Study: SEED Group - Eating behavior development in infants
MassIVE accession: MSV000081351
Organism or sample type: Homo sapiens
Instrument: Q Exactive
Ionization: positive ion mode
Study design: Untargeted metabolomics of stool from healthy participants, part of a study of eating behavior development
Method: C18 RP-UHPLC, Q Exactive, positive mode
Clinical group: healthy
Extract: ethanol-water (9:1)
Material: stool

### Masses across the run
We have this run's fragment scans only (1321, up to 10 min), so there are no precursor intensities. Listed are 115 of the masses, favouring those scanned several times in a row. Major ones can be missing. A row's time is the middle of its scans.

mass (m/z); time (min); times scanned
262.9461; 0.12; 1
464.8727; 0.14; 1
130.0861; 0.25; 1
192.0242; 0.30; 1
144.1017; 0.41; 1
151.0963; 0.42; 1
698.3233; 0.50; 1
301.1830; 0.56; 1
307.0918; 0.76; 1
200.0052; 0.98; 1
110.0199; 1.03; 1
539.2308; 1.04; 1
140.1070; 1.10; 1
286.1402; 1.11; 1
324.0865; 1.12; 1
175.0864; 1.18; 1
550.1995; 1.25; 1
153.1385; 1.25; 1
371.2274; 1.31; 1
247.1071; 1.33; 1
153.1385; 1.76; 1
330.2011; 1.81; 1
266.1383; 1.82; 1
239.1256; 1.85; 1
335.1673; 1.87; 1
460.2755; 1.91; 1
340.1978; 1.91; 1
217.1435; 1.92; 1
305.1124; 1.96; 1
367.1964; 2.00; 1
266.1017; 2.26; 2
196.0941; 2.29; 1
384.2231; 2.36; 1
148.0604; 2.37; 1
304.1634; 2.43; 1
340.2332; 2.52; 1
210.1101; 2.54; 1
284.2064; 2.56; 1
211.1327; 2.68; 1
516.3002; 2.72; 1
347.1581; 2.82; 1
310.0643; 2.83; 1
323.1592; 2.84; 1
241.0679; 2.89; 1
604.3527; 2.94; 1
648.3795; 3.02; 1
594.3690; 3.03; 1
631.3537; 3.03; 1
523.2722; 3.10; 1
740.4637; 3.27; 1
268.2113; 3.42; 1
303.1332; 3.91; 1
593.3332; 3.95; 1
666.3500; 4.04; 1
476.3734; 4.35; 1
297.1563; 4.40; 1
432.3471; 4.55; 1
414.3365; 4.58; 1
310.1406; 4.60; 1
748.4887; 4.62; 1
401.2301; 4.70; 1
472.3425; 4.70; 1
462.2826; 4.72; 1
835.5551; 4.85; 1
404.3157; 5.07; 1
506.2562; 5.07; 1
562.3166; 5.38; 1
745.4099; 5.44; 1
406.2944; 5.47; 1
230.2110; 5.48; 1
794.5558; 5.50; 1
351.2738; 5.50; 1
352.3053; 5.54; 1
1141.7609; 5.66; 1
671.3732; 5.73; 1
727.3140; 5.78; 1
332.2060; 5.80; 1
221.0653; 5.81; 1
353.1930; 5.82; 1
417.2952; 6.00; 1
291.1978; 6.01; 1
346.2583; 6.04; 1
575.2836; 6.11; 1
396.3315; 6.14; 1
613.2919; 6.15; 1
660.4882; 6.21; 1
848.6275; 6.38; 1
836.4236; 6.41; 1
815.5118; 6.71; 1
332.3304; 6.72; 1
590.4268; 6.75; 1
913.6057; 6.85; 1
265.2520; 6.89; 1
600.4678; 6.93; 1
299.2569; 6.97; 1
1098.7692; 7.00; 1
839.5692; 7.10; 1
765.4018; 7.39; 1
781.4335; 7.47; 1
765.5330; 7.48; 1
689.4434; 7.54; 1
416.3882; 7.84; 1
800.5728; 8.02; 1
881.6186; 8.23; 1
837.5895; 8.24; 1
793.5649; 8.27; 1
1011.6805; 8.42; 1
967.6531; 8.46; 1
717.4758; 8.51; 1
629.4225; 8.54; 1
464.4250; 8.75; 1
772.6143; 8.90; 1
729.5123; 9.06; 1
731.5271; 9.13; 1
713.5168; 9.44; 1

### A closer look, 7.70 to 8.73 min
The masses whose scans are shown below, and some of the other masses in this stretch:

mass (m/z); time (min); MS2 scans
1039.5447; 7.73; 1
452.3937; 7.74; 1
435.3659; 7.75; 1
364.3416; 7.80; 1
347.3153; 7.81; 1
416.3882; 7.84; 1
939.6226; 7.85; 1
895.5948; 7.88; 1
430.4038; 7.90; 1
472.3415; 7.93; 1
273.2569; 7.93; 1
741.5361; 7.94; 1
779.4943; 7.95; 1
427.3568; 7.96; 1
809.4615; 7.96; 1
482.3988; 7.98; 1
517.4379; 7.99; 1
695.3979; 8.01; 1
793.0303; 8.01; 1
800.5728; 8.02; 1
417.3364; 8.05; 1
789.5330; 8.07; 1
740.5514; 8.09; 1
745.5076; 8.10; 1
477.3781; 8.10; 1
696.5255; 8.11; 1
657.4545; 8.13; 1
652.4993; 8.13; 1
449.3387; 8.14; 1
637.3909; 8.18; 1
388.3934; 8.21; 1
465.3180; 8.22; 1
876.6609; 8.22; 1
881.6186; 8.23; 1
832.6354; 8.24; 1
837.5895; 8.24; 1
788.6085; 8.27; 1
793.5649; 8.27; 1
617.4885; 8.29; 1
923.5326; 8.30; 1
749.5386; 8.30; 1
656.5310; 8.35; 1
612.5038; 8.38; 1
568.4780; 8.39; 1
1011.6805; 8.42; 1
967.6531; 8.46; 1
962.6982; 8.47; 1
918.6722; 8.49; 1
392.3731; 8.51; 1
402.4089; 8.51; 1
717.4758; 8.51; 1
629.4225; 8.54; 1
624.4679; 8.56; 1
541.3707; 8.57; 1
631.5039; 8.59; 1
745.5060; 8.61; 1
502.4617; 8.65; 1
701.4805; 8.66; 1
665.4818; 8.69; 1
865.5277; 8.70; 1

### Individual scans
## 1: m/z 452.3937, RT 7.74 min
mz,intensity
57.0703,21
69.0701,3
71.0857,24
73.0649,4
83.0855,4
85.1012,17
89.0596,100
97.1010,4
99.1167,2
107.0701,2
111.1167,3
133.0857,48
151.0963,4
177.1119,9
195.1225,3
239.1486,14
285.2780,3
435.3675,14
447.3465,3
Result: Tentatively CCCCCCCCCCCCCCOCCOCCOCCOCCOCCO or a related isomer (C24H50O6, [M+NH4]+). Confidence 0.55.
Annotated peaks:
m/z 57.0703 C4H9+
m/z 71.0857 C5H11+
m/z 73.0649 C4H9O+
m/z 85.1012 C6H13+
m/z 97.1010 C7H13+
m/z 239.1486 C10H23O6+
m/z 435.3675 C24H51O6+ (NH3 lost)

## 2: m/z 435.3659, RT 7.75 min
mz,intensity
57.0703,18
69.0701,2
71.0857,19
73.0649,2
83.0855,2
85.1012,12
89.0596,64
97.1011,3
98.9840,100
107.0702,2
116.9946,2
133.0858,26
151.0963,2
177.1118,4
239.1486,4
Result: Appears at about the same time as scan 1, and together they fit one molecule, C24H50O6, as [M+NH4]+ there and [M+H]+ here. The ion is then C24H51O6+.
Annotated peaks:
m/z 57.0703 C4H9+
m/z 71.0857 C5H11+
m/z 85.1012 C6H13+
m/z 239.1486 C10H23O6+
Ranked candidates for C24H50O6 [M+H]+:
CCCCCCCCCCCCCCOCCOCCOCCOCCOCCO 0.44
something else 0.56

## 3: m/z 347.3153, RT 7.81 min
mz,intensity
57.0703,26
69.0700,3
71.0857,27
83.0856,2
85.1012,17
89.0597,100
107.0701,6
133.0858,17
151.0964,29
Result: [M+H]+ of C20H42O4; probably 2-[2-(2-tetradecoxyethoxy)ethoxy]ethanol, CCCCCCCCCCCCCCOCCOCCOCCO or a near isomer. Confidence 0.71. Likely class: Organooxygen compounds.
Annotated peaks:
m/z 57.0703 C4H9+
m/z 71.0857 C5H11+
m/z 85.1012 C6H13+
m/z 107.0701 C4H11O3+
m/z 151.0964 C6H15O4+

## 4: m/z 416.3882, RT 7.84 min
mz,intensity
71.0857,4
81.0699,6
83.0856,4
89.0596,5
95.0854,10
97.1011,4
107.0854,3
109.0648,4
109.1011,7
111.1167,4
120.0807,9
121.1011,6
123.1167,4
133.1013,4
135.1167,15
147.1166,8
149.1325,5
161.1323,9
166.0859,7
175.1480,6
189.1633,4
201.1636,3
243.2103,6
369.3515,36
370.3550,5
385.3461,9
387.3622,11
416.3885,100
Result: Ion C28H50NO+, likely [M+H]+ of C28H49NO; structure open. Confidence 0.87.
Annotated peaks:
m/z 71.0857 C5H11+
m/z 81.0699 C6H9+
m/z 83.0856 C6H11+
m/z 95.0854 C7H11+
m/z 97.1011 C7H13+
m/z 107.0854 C8H11+
m/z 109.0648 C7H9O+
m/z 109.1011 C8H13+
m/z 111.1167 C8H15+
m/z 120.0807 C8H10N+
m/z 121.1011 C9H13+
m/z 123.1167 C9H15+
m/z 135.1167 C10H15+
m/z 147.1166 C11H15+
m/z 149.1325 C11H17+
m/z 161.1323 C12H17+
m/z 175.1480 C13H19+
m/z 189.1633 C14H21+
m/z 201.1636 C15H21+
m/z 243.2103 C18H27+
m/z 369.3515 C27H45+ (CH5NO lost)
m/z 385.3461 C27H45O+ (CH5N lost)
m/z 387.3622 C27H47O+ (CH3N lost)
m/z 416.3885 C28H50NO+ (precursor)
Ranked candidates for C28H49NO [M+H]+:
CC(C)CCCC(C)C1CCC2C3C(CN)C=C4CC(O)CCC4(C)C3CCC12C 0.05
CONC1CCC2(C)C(=CCC3C2CCC2(C)C(C(C)CCCC(C)C)CCC32)C1 (in silico) 0.04
CC(C)CCCC(C)C1CCC2C3CC=C4CC(O)CCC4(CCN)C3CCC12C 0.03
CC(C)CCCC(C)C1CCC2C3CC=C4CC(NCO)CCC4(C)C3CCC12C (in silico) 0.03
CC(C)CCCC(C)C1CCC2C3CC=C4CC(OCN)CCC4(C)C3CCC12C (in silico) 0.03
something else 0.82

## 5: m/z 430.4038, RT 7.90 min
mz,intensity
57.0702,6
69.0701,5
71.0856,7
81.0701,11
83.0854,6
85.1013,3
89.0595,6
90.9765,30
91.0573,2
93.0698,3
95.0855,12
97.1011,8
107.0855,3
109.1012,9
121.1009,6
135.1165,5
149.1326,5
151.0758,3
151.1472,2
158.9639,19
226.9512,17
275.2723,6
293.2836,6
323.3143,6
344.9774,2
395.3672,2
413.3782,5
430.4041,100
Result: Mass differences fit NH3 to 413.3782. Fragments with one fitting formula: 151.1472 C11H19+, 151.0758 C9H11O2+, 149.1326 C11H17+, 135.1165 C10H15+, 121.1009 C9H13+, 109.1012 C8H13+, 107.0855 C8H11+, 97.1011 C7H13+, 95.0855 C7H11+, 93.0698 C7H9+, 89.0595 C4H9O2+, 85.1013 C6H13+, 83.0854 C6H11+, 81.0701 C6H9+, 71.0856 C5H11+, 69.0701 C5H9+, 57.0702 C4H9+.

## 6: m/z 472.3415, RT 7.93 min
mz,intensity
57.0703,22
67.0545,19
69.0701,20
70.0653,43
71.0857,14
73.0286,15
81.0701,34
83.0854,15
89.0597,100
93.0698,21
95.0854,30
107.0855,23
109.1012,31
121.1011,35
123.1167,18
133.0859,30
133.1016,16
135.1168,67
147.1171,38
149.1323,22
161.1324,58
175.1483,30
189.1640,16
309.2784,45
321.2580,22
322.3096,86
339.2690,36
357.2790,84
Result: Best ion formula, uncertain: C29H46NO4+. Confidence 0.80.
Annotated peaks:
m/z 57.0703 C4H9+
m/z 67.0545 C5H7+
m/z 69.0701 C5H9+
m/z 70.0653 C4H8N+
m/z 71.0857 C5H11+
m/z 73.0286 C3H5O2+
m/z 81.0701 C6H9+
m/z 83.0854 C6H11+
m/z 93.0698 C7H9+
m/z 95.0854 C7H11+
m/z 107.0855 C8H11+
m/z 109.1012 C8H13+
m/z 121.1011 C9H13+
m/z 123.1167 C9H15+
m/z 135.1168 C10H15+
m/z 147.1171 C11H15+
m/z 149.1323 C11H17+
m/z 161.1324 C12H17+
m/z 175.1483 C13H19+
m/z 189.1640 C14H21+
m/z 309.2784 C20H37O2+
m/z 321.2580 C24H33+
m/z 322.3096 C21H40NO+
m/z 339.2690 C24H35O+
m/z 357.2790 C24H37O2+

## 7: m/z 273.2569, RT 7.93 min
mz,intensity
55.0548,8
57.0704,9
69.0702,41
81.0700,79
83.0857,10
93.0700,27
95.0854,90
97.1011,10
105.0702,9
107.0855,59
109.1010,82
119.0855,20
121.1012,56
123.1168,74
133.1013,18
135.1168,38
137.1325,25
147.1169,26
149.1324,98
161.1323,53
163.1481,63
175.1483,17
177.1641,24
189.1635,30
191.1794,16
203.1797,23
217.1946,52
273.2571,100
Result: Composition C20H33+; not identified further. Confidence 1.00.
Annotated peaks:
m/z 55.0548 C4H7+
m/z 57.0704 C4H9+
m/z 69.0702 C5H9+
m/z 81.0700 C6H9+
m/z 83.0857 C6H11+
m/z 93.0700 C7H9+
m/z 95.0854 C7H11+
m/z 97.1011 C7H13+
m/z 105.0702 C8H9+
m/z 107.0855 C8H11+
m/z 109.1010 C8H13+
m/z 119.0855 C9H11+
m/z 121.1012 C9H13+
m/z 123.1168 C9H15+
m/z 135.1168 C10H15+
m/z 137.1325 C10H17+
m/z 147.1169 C11H15+
m/z 149.1324 C11H17+
m/z 161.1323 C12H17+
m/z 163.1481 C12H19+
m/z 175.1483 C13H19+ (C7H14 lost)
m/z 177.1641 C13H21+ (C7H12 lost)
m/z 189.1635 C14H21+ (C6H12 lost)
m/z 191.1794 C14H23+ (C6H10 lost)
m/z 203.1797 C15H23+ (C5H10 lost)
m/z 217.1946 C16H25+ (C4H8 lost)
m/z 273.2571 C20H33+ (precursor)

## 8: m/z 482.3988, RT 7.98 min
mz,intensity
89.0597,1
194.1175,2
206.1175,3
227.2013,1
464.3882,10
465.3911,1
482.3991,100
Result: Best ion formula, uncertain: C32H52NO2+. Confidence 0.87.
Annotated peaks:
m/z 194.1175 C11H16NO2+
m/z 206.1175 C12H16NO2+
m/z 227.2013 C14H27O2+
m/z 464.3882 C32H50NO+ (H2O lost)
m/z 482.3991 C32H52NO2+ (precursor)

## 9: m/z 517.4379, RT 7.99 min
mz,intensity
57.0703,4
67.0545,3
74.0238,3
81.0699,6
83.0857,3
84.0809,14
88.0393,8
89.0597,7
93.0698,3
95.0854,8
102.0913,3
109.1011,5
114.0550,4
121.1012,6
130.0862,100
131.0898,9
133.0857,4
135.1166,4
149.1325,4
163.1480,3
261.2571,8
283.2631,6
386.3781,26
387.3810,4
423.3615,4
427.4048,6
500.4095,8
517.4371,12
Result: Tentative formulas, best first: C32H57N2O3+, score 0.67. Assuming C32H57N2O3+: peaks explained: 500.4095 C32H54NO3+, 427.4048 C29H51N2+, 423.3615 C30H47O+, 386.3781 C27H48N+, 283.2631 C18H35O2+, 261.2571 C19H33+, 149.1325 C11H17+, 135.1166 C10H15+, 130.0862 C6H12NO2+, 121.1012 C9H13+, 114.0550 C5H8NO2+, 109.1011 C8H13+, 95.0854 C7H11+, 88.0393 C3H6NO2+, 84.0809 C5H10N+, 81.0699 C6H9+.

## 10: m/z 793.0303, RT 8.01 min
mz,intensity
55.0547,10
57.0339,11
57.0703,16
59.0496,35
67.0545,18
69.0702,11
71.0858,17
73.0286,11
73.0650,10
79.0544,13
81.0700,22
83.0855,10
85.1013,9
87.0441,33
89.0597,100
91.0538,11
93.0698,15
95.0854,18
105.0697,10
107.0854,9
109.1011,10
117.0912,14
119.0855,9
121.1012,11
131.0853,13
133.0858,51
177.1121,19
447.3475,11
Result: Fragments with one fitting formula: 131.0853 C10H11+, 121.1012 C9H13+, 119.0855 C9H11+, 117.0912 C6H13O2+, 109.1011 C8H13+, 107.0854 C8H11+, 105.0697 C8H9+, 95.0854 C7H11+, 93.0698 C7H9+, 91.0538 C7H7+, 89.0597 C4H9O2+, 87.0441 C4H7O2+, 85.1013 C6H13+, 83.0855 C6H11+, 81.0700 C6H9+, 79.0544 C6H7+, 73.0650 C4H9O+, 73.0286 C3H5O2+, 71.0858 C5H11+, 69.0702 C5H9+, 67.0545 C5H7+, 59.0496 C3H7O+, 57.0703 C4H9+, 57.0339 C3H5O+, 55.0547 C4H7+.

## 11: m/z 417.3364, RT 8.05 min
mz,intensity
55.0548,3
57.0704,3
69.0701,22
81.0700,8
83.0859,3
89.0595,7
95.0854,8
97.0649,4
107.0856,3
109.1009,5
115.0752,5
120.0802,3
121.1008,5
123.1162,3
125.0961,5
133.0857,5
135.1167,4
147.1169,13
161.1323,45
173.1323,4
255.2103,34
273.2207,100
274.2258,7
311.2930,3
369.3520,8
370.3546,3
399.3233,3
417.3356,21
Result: [M+H]+ of C27H44O3. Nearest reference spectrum Tigogenin, CC1CCC2(OC1)OC1CC3C4CCC5CC(O)CCC5(C)C4CCC3(C)C1C2C; the fit is partial, so an isomer is as likely.
Annotated peaks:
m/z 69.0701 C5H9+
m/z 81.0700 C6H9+
m/z 95.0854 C7H11+
m/z 97.0649 C6H9O+
m/z 109.1009 C8H13+
m/z 115.0752 C6H11O2+
m/z 121.1008 C9H13+
m/z 125.0961 C8H13O+
m/z 135.1167 C10H15+
m/z 147.1169 C11H15+
m/z 161.1323 C12H17+
m/z 173.1323 C13H17+
m/z 255.2103 C19H27+
m/z 273.2207 C19H29O+
m/z 417.3356 C27H45O3+ (precursor)

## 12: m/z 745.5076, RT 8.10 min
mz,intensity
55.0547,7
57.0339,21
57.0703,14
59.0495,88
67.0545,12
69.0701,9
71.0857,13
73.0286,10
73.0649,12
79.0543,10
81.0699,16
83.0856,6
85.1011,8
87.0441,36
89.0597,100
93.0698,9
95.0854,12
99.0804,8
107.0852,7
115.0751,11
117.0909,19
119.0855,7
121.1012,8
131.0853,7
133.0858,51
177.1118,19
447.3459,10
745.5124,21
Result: Ion C38H74NaO12+, likely [M+Na]+ of C38H74O12; structure open. Another ion of the same compound would help confirm this. Confidence 0.91.
Annotated peaks:
m/z 55.0547 C4H7+
m/z 57.0339 C3H5O+
m/z 57.0703 C4H9+
m/z 59.0495 C3H7O+
m/z 67.0545 C5H7+
m/z 69.0701 C5H9+
m/z 71.0857 C5H11+
m/z 73.0286 C3H5O2+
m/z 73.0649 C4H9O+
m/z 79.0543 C6H7+
m/z 81.0699 C6H9+
m/z 83.0856 C6H11+
m/z 85.1011 C6H13+
m/z 87.0441 C4H7O2+
m/z 89.0597 C4H9O2+
m/z 93.0698 C7H9+
m/z 95.0854 C7H11+
m/z 99.0804 C6H11O+
m/z 107.0852 C8H11+
m/z 115.0751 C6H11O2+
m/z 117.0909 C6H13O2+
m/z 119.0855 C9H11+
m/z 121.1012 C9H13+
m/z 131.0853 C10H11+
m/z 177.1118 C8H17O4+
m/z 447.3459 C26H48NaO4+
m/z 745.5124 C38H74NaO12+ (precursor)

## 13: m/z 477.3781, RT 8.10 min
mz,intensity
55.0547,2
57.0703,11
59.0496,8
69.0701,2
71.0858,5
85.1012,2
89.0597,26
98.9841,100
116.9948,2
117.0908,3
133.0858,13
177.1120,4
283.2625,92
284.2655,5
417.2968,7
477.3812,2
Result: Composition C26H53O7+; not identified further. Confidence 1.00. Likely class: Fatty Acyls.
Annotated peaks:
m/z 57.0703 C4H9+
m/z 59.0496 C3H7O+
m/z 71.0858 C5H11+
m/z 283.2625 C18H35O2+
m/z 477.3812 C26H53O7+ (precursor)

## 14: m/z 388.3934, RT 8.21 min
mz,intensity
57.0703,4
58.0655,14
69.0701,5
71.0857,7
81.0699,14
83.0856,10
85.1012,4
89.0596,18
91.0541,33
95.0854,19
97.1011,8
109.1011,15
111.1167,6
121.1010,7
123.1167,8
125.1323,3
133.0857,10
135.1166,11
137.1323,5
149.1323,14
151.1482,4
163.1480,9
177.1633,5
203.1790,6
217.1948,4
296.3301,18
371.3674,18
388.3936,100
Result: Ion C27H50N+, likely [M]+ of C27H50N; structure open. Confidence 0.72.
Annotated peaks:
m/z 57.0703 C4H9+
m/z 58.0655 C3H8N+
m/z 69.0701 C5H9+
m/z 71.0857 C5H11+
m/z 81.0699 C6H9+
m/z 83.0856 C6H11+
m/z 85.1012 C6H13+
m/z 91.0541 C7H7+
m/z 95.0854 C7H11+
m/z 97.1011 C7H13+
m/z 109.1011 C8H13+
m/z 111.1167 C8H15+
m/z 121.1010 C9H13+
m/z 123.1167 C9H15+
m/z 125.1323 C9H17+
m/z 135.1166 C10H15+
m/z 137.1323 C10H17+
m/z 149.1323 C11H17+
m/z 151.1482 C11H19+
m/z 163.1480 C12H19+
m/z 177.1633 C13H21+
m/z 203.1790 C15H23+
m/z 217.1948 C16H25+
m/z 296.3301 C20H42N+ (C7H8 lost)
m/z 371.3674 C27H47+ (NH3 lost)
m/z 388.3936 C27H50N+ (precursor)
Ranked candidates:
CC(C)CCCC(C)C1CCC2C3CCC4CC(N)CCC4(C)C3CCC12C as [M+H]+ 0.16
N-Benzyldimethylstearyl ammonium, CCCCCCCCCCCCCCCCCC[N+](C)(C)Cc1ccccc1 as [M]+ 0.11
something else 0.73

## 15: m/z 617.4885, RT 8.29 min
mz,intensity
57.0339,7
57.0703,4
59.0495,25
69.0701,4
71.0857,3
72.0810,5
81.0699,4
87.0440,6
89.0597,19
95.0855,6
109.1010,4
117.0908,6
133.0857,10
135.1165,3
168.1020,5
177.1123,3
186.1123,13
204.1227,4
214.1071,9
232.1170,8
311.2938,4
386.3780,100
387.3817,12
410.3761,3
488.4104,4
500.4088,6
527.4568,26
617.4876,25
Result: Fragments with one fitting formula: 95.0855 C7H11+, 89.0597 C4H9O2+, 87.0440 C4H7O2+, 59.0495 C3H7O+, 57.0339 C3H5O+. Tentative formulas, best first: C37H65N2O5+, score 0.46.

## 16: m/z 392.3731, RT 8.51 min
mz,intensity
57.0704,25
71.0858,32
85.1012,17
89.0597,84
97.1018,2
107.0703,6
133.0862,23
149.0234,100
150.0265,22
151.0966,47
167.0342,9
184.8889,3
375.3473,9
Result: Composition C22H50NO4+; not identified further. Confidence 0.97.
Annotated peaks:
m/z 57.0704 C4H9+
m/z 71.0858 C5H11+
m/z 85.1012 C6H13+
m/z 107.0703 C4H11O3+
m/z 151.0966 C6H15O4+
m/z 375.3473 C22H47O4+ (NH3 lost)

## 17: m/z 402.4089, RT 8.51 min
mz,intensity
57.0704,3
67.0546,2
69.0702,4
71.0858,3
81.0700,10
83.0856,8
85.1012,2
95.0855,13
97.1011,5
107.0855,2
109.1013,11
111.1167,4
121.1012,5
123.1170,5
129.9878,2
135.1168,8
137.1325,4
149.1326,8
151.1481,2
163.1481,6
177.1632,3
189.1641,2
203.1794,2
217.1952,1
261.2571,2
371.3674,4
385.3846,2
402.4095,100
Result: Composition C28H52N+; not identified further. Confidence 0.97.
Annotated peaks:
m/z 57.0704 C4H9+
m/z 67.0546 C5H7+
m/z 69.0702 C5H9+
m/z 71.0858 C5H11+
m/z 81.0700 C6H9+
m/z 83.0856 C6H11+
m/z 85.1012 C6H13+
m/z 95.0855 C7H11+
m/z 97.1011 C7H13+
m/z 107.0855 C8H11+
m/z 109.1013 C8H13+
m/z 111.1167 C8H15+
m/z 121.1012 C9H13+
m/z 123.1170 C9H15+
m/z 135.1168 C10H15+
m/z 137.1325 C10H17+
m/z 149.1326 C11H17+
m/z 151.1481 C11H19+
m/z 163.1481 C12H19+
m/z 177.1632 C13H21+
m/z 189.1641 C14H21+
m/z 203.1794 C15H23+
m/z 217.1952 C16H25+
m/z 261.2571 C19H33+
m/z 371.3674 C27H47+ (CH5N lost)
m/z 385.3846 C28H49+ (NH3 lost)
m/z 402.4095 C28H52N+ (precursor)

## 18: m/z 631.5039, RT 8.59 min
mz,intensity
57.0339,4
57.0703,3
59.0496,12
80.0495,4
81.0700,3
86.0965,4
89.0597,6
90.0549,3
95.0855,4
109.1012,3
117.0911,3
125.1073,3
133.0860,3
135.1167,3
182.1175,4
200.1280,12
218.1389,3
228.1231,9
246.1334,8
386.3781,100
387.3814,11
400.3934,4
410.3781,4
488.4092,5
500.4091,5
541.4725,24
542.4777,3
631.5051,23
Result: Fragments with one fitting formula: 89.0597 C4H9O2+, 59.0496 C3H7O+. Tentative formulas, best first: C38H67N2O5+, score 0.26.

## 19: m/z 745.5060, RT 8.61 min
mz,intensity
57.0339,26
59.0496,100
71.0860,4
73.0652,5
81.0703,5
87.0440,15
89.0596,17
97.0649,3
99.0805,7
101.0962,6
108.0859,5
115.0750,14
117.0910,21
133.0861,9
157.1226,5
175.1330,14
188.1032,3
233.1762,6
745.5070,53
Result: Ion C38H74NaO12+, likely [M+Na]+ of C38H74O12; structure open. Confidence 0.90. Likely class: Glycerolipids. Another ion of the same compound would help confirm this.
Annotated peaks:
m/z 57.0339 C3H5O+
m/z 59.0496 C3H7O+
m/z 73.0652 C4H9O+
m/z 81.0703 C6H9+
m/z 87.0440 C4H7O2+
m/z 89.0596 C4H9O2+
m/z 99.0805 C6H11O+
m/z 101.0962 C6H13O+
m/z 115.0750 C6H11O2+
m/z 117.0910 C6H13O2+
m/z 157.1226 C9H17O2+
m/z 175.1330 C9H19O3+
m/z 745.5070 C38H74NaO12+ (precursor)

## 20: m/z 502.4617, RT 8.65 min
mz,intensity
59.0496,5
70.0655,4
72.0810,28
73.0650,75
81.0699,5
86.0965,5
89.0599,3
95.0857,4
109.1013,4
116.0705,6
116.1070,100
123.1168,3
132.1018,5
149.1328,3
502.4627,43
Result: Best ion formula, uncertain: C33H60NO2+. Confidence 0.57.
Annotated peaks:
m/z 59.0496 C3H7O+
m/z 72.0810 C4H10N+
m/z 73.0650 C4H9O+
m/z 81.0699 C6H9+
m/z 86.0965 C5H12N+
m/z 95.0857 C7H11+
m/z 116.0705 C5H10NO2+
m/z 116.1070 C6H14NO+
m/z 132.1018 C6H14NO2+
m/z 502.4627 C33H60NO2+ (precursor)

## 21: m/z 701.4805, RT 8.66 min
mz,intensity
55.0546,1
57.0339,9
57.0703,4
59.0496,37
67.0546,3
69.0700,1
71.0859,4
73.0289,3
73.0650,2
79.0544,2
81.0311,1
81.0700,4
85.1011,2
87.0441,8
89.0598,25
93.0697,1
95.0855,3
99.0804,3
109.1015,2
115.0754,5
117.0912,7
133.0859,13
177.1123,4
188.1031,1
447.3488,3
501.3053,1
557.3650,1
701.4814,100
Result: Best ion formula, uncertain: C36H70NaO11+. Another ion of the same compound would help confirm this. Confidence 0.64.
Annotated peaks:
m/z 57.0339 C3H5O+
m/z 57.0703 C4H9+
m/z 59.0496 C3H7O+
m/z 67.0546 C5H7+
m/z 71.0859 C5H11+
m/z 73.0289 C3H5O2+
m/z 73.0650 C4H9O+
m/z 79.0544 C6H7+
m/z 81.0700 C6H9+
m/z 85.1011 C6H13+
m/z 87.0441 C4H7O2+
m/z 89.0598 C4H9O2+
m/z 95.0855 C7H11+
m/z 99.0804 C6H11O+
m/z 109.1015 C8H13+
m/z 115.0754 C6H11O2+
m/z 117.0912 C6H13O2+
m/z 177.1123 C8H17O4+
m/z 701.4814 C36H70NaO11+ (precursor)

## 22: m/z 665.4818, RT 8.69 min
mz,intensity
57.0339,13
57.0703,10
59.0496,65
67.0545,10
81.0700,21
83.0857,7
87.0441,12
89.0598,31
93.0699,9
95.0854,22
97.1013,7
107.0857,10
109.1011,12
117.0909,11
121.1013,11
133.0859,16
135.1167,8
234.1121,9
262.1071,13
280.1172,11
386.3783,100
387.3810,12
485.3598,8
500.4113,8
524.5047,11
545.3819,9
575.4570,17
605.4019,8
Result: Fragments with one fitting formula: 135.1167 C10H15+, 121.1013 C9H13+, 109.1011 C8H13+, 107.0857 C8H11+, 97.1013 C7H13+, 95.0854 C7H11+, 93.0699 C7H9+, 89.0598 C4H9O2+, 87.0441 C4H7O2+, 83.0857 C6H11+, 81.0700 C6H9+, 67.0545 C5H7+, 59.0496 C3H7O+, 57.0703 C4H9+, 57.0339 C3H5O+.

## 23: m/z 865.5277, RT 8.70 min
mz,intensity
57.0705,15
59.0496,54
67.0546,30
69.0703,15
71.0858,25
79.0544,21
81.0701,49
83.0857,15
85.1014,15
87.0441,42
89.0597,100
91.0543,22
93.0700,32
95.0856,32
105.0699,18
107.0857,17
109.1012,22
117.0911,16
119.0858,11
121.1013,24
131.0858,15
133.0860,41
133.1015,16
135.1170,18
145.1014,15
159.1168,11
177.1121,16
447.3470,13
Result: Fragments with one fitting formula: 159.1168 C12H15+, 145.1014 C11H13+, 135.1170 C10H15+, 131.0858 C10H11+, 121.1013 C9H13+, 119.0858 C9H11+, 117.0911 C6H13O2+, 109.1012 C8H13+, 107.0857 C8H11+, 105.0699 C8H9+, 95.0856 C7H11+, 93.0700 C7H9+, 91.0543 C7H7+, 89.0597 C4H9O2+, 87.0441 C4H7O2+, 85.1014 C6H13+, 83.0857 C6H11+, 81.0701 C6H9+, 79.0544 C6H7+, 71.0858 C5H11+, 69.0703 C5H9+, 67.0546 C5H7+, 59.0496 C3H7O+, 57.0705 C4H9+.

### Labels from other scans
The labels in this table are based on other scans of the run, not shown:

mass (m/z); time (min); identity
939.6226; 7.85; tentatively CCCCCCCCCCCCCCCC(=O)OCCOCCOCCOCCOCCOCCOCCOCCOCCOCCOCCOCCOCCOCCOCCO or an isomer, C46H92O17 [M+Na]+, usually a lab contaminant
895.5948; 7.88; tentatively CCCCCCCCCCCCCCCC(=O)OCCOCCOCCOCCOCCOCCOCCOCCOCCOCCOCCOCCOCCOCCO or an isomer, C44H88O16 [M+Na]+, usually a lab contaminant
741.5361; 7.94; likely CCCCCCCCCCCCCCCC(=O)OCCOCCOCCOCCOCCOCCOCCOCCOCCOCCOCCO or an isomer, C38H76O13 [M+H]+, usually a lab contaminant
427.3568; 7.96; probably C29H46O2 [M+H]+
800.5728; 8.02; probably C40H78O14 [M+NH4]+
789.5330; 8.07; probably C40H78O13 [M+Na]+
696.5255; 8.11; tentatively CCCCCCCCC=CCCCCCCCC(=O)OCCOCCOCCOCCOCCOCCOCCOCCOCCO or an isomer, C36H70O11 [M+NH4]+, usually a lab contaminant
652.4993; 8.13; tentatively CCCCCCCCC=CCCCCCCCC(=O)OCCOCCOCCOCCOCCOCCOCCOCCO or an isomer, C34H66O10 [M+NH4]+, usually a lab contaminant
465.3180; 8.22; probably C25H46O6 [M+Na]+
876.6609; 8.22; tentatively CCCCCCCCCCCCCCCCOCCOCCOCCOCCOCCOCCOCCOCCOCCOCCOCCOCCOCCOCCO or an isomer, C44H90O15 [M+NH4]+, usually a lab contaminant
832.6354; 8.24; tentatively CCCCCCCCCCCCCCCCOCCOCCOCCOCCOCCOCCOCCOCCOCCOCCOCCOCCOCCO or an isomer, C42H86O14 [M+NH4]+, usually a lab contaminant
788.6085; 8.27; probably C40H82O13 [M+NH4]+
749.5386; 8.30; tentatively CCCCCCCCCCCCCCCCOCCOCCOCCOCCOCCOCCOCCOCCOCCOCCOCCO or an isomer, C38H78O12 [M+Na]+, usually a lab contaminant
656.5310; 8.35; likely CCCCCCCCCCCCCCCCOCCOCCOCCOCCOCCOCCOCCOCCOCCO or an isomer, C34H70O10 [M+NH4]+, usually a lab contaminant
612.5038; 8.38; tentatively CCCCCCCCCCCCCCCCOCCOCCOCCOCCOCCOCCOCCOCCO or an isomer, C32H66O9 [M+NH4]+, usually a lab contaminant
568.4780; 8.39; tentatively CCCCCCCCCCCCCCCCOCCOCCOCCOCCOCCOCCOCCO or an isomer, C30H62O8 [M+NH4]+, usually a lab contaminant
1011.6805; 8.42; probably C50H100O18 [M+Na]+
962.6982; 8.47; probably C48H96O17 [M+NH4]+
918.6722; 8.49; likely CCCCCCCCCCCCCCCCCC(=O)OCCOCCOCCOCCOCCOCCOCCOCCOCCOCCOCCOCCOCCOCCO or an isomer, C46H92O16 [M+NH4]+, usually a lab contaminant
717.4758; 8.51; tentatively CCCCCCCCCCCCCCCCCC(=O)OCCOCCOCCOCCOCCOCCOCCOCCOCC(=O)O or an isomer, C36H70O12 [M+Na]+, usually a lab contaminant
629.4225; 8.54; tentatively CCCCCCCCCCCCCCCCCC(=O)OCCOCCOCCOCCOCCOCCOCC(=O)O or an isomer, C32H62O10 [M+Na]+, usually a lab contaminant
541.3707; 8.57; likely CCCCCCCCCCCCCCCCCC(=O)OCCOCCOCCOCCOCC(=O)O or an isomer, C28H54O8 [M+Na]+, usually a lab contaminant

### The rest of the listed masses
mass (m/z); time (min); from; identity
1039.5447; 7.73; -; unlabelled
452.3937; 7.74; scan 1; tentatively CCCCCCCCCCCCCCOCCOCCOCCOCCOCCO or an isomer, C24H50O6 [M+NH4]+, usually a lab contaminant
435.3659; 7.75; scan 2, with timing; probably [M+H]+ of the molecule that gives 452.3937 (tentatively CCCCCCCCCCCCCCOCCOCCOCCOCCOCCO or an isomer), usually a lab contaminant
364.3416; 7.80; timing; probably [M+NH4]+ of the molecule that gives 347.3153 (likely 2-[2-(2-tetradecoxyethoxy)ethoxy]ethanol or an isomer), usually a lab contaminant
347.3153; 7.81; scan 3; likely 2-[2-(2-tetradecoxyethoxy)ethoxy]ethanol or an isomer, C20H42O4 [M+H]+, usually a lab contaminant
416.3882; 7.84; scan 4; probably C28H49NO [M+H]+
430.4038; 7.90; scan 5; unlabelled
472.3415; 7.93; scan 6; tentatively C29H46NO4+
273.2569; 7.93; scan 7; C20H33+
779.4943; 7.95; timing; probably [M+K]+ of the molecule that gives 741.5361 (C38H76O13), usually a lab contaminant
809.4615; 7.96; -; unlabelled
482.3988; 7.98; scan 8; tentatively C32H52NO2+
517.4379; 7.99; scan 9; unlabelled
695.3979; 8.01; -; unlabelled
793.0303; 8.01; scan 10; unlabelled
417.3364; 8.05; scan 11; tentatively Tigogenin or an isomer, C27H44O3 [M+H]+
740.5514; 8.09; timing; probably [M+NH4]+ of the molecule that gives 745.5076 (C38H74O12)
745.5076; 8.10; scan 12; probably C38H74O12 [M+Na]+
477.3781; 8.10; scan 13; C26H53O7+
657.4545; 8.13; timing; probably [M+Na]+ of the molecule that gives 652.4993 (C34H66O10), usually a lab contaminant
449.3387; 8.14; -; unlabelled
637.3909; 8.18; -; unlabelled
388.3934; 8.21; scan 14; probably C27H50N [M]+
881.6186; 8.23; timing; probably [M+Na]+ of the molecule that gives 876.6609 (C44H90O15), usually a lab contaminant
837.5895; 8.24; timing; probably [M+Na]+ of the molecule that gives 832.6354 (C42H86O14), usually a lab contaminant
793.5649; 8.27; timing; probably [M+Na]+ of the molecule that gives 788.6085 (C40H82O13)
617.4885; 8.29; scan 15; unlabelled
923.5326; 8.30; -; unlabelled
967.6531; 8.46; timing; probably [M+Na]+ of the molecule that gives 962.6982 (C48H96O17)
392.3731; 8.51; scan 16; C22H50NO4+
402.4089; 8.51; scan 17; C28H52N+
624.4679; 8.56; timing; probably [M+NH4]+ of the molecule that gives 629.4225 (C32H62O10), usually a lab contaminant
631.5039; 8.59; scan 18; unlabelled
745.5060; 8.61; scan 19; probably C38H74O12 [M+Na]+
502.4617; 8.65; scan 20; tentatively C33H60NO2+
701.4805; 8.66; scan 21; tentatively C36H70NaO11+
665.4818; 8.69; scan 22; unlabelled
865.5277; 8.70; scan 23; unlabelled

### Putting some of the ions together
- At 7.74 min, 2 masses probably come from one molecule, tentatively CCCCCCCCCCCCCCOCCOCCOCCOCCOCCO or an isomer (C24H50O6), usually a lab contaminant: 452.3937 [M+NH4]+ and 435.3659 [M+H]+.
- At 7.81 min, 2 masses probably come from one molecule, likely 2-[2-(2-tetradecoxyethoxy)ethoxy]ethanol or an isomer (C20H42O4), usually a lab contaminant: 347.3153 [M+H]+ and 364.3416 [M+NH4]+.
- At 7.94 min, 2 masses probably come from one molecule, likely CCCCCCCCCCCCCCCC(=O)OCCOCCOCCOCCOCCOCCOCCOCCOCCOCCOCCO or an isomer (C38H76O13), usually a lab contaminant: 741.5361 [M+H]+ and 779.4943 [M+K]+.
- At 8.10 min, 2 masses probably come from one molecule, C38H74O12: 745.5076 [M+Na]+ and 740.5514 [M+NH4]+.
- At 8.13 min, 2 masses probably come from one molecule, tentatively CCCCCCCCC=CCCCCCCCC(=O)OCCOCCOCCOCCOCCOCCOCCOCCO or an isomer (C34H66O10), usually a lab contaminant: 652.4993 [M+NH4]+ and 657.4545 [M+Na]+.
- At 8.22 min, 2 masses probably come from one molecule, tentatively CCCCCCCCCCCCCCCCOCCOCCOCCOCCOCCOCCOCCOCCOCCOCCOCCOCCOCCOCCO or an isomer (C44H90O15), usually a lab contaminant: 876.6609 [M+NH4]+ and 881.6186 [M+Na]+.
- At 8.24 min, 2 masses probably come from one molecule, tentatively CCCCCCCCCCCCCCCCOCCOCCOCCOCCOCCOCCOCCOCCOCCOCCOCCOCCOCCO or an isomer (C42H86O14), usually a lab contaminant: 832.6354 [M+NH4]+ and 837.5895 [M+Na]+.
- At 8.27 min, 2 masses probably come from one molecule, C40H82O13: 788.6085 [M+NH4]+ and 793.5649 [M+Na]+.
- At 8.47 min, 2 masses probably come from one molecule, C48H96O17: 962.6982 [M+NH4]+ and 967.6531 [M+Na]+.
- At 8.54 min, 2 masses probably come from one molecule, tentatively CCCCCCCCCCCCCCCCCC(=O)OCCOCCOCCOCCOCCOCCOCC(=O)O or an isomer (C32H62O10), usually a lab contaminant: 629.4225 [M+Na]+ and 624.4679 [M+NH4]+.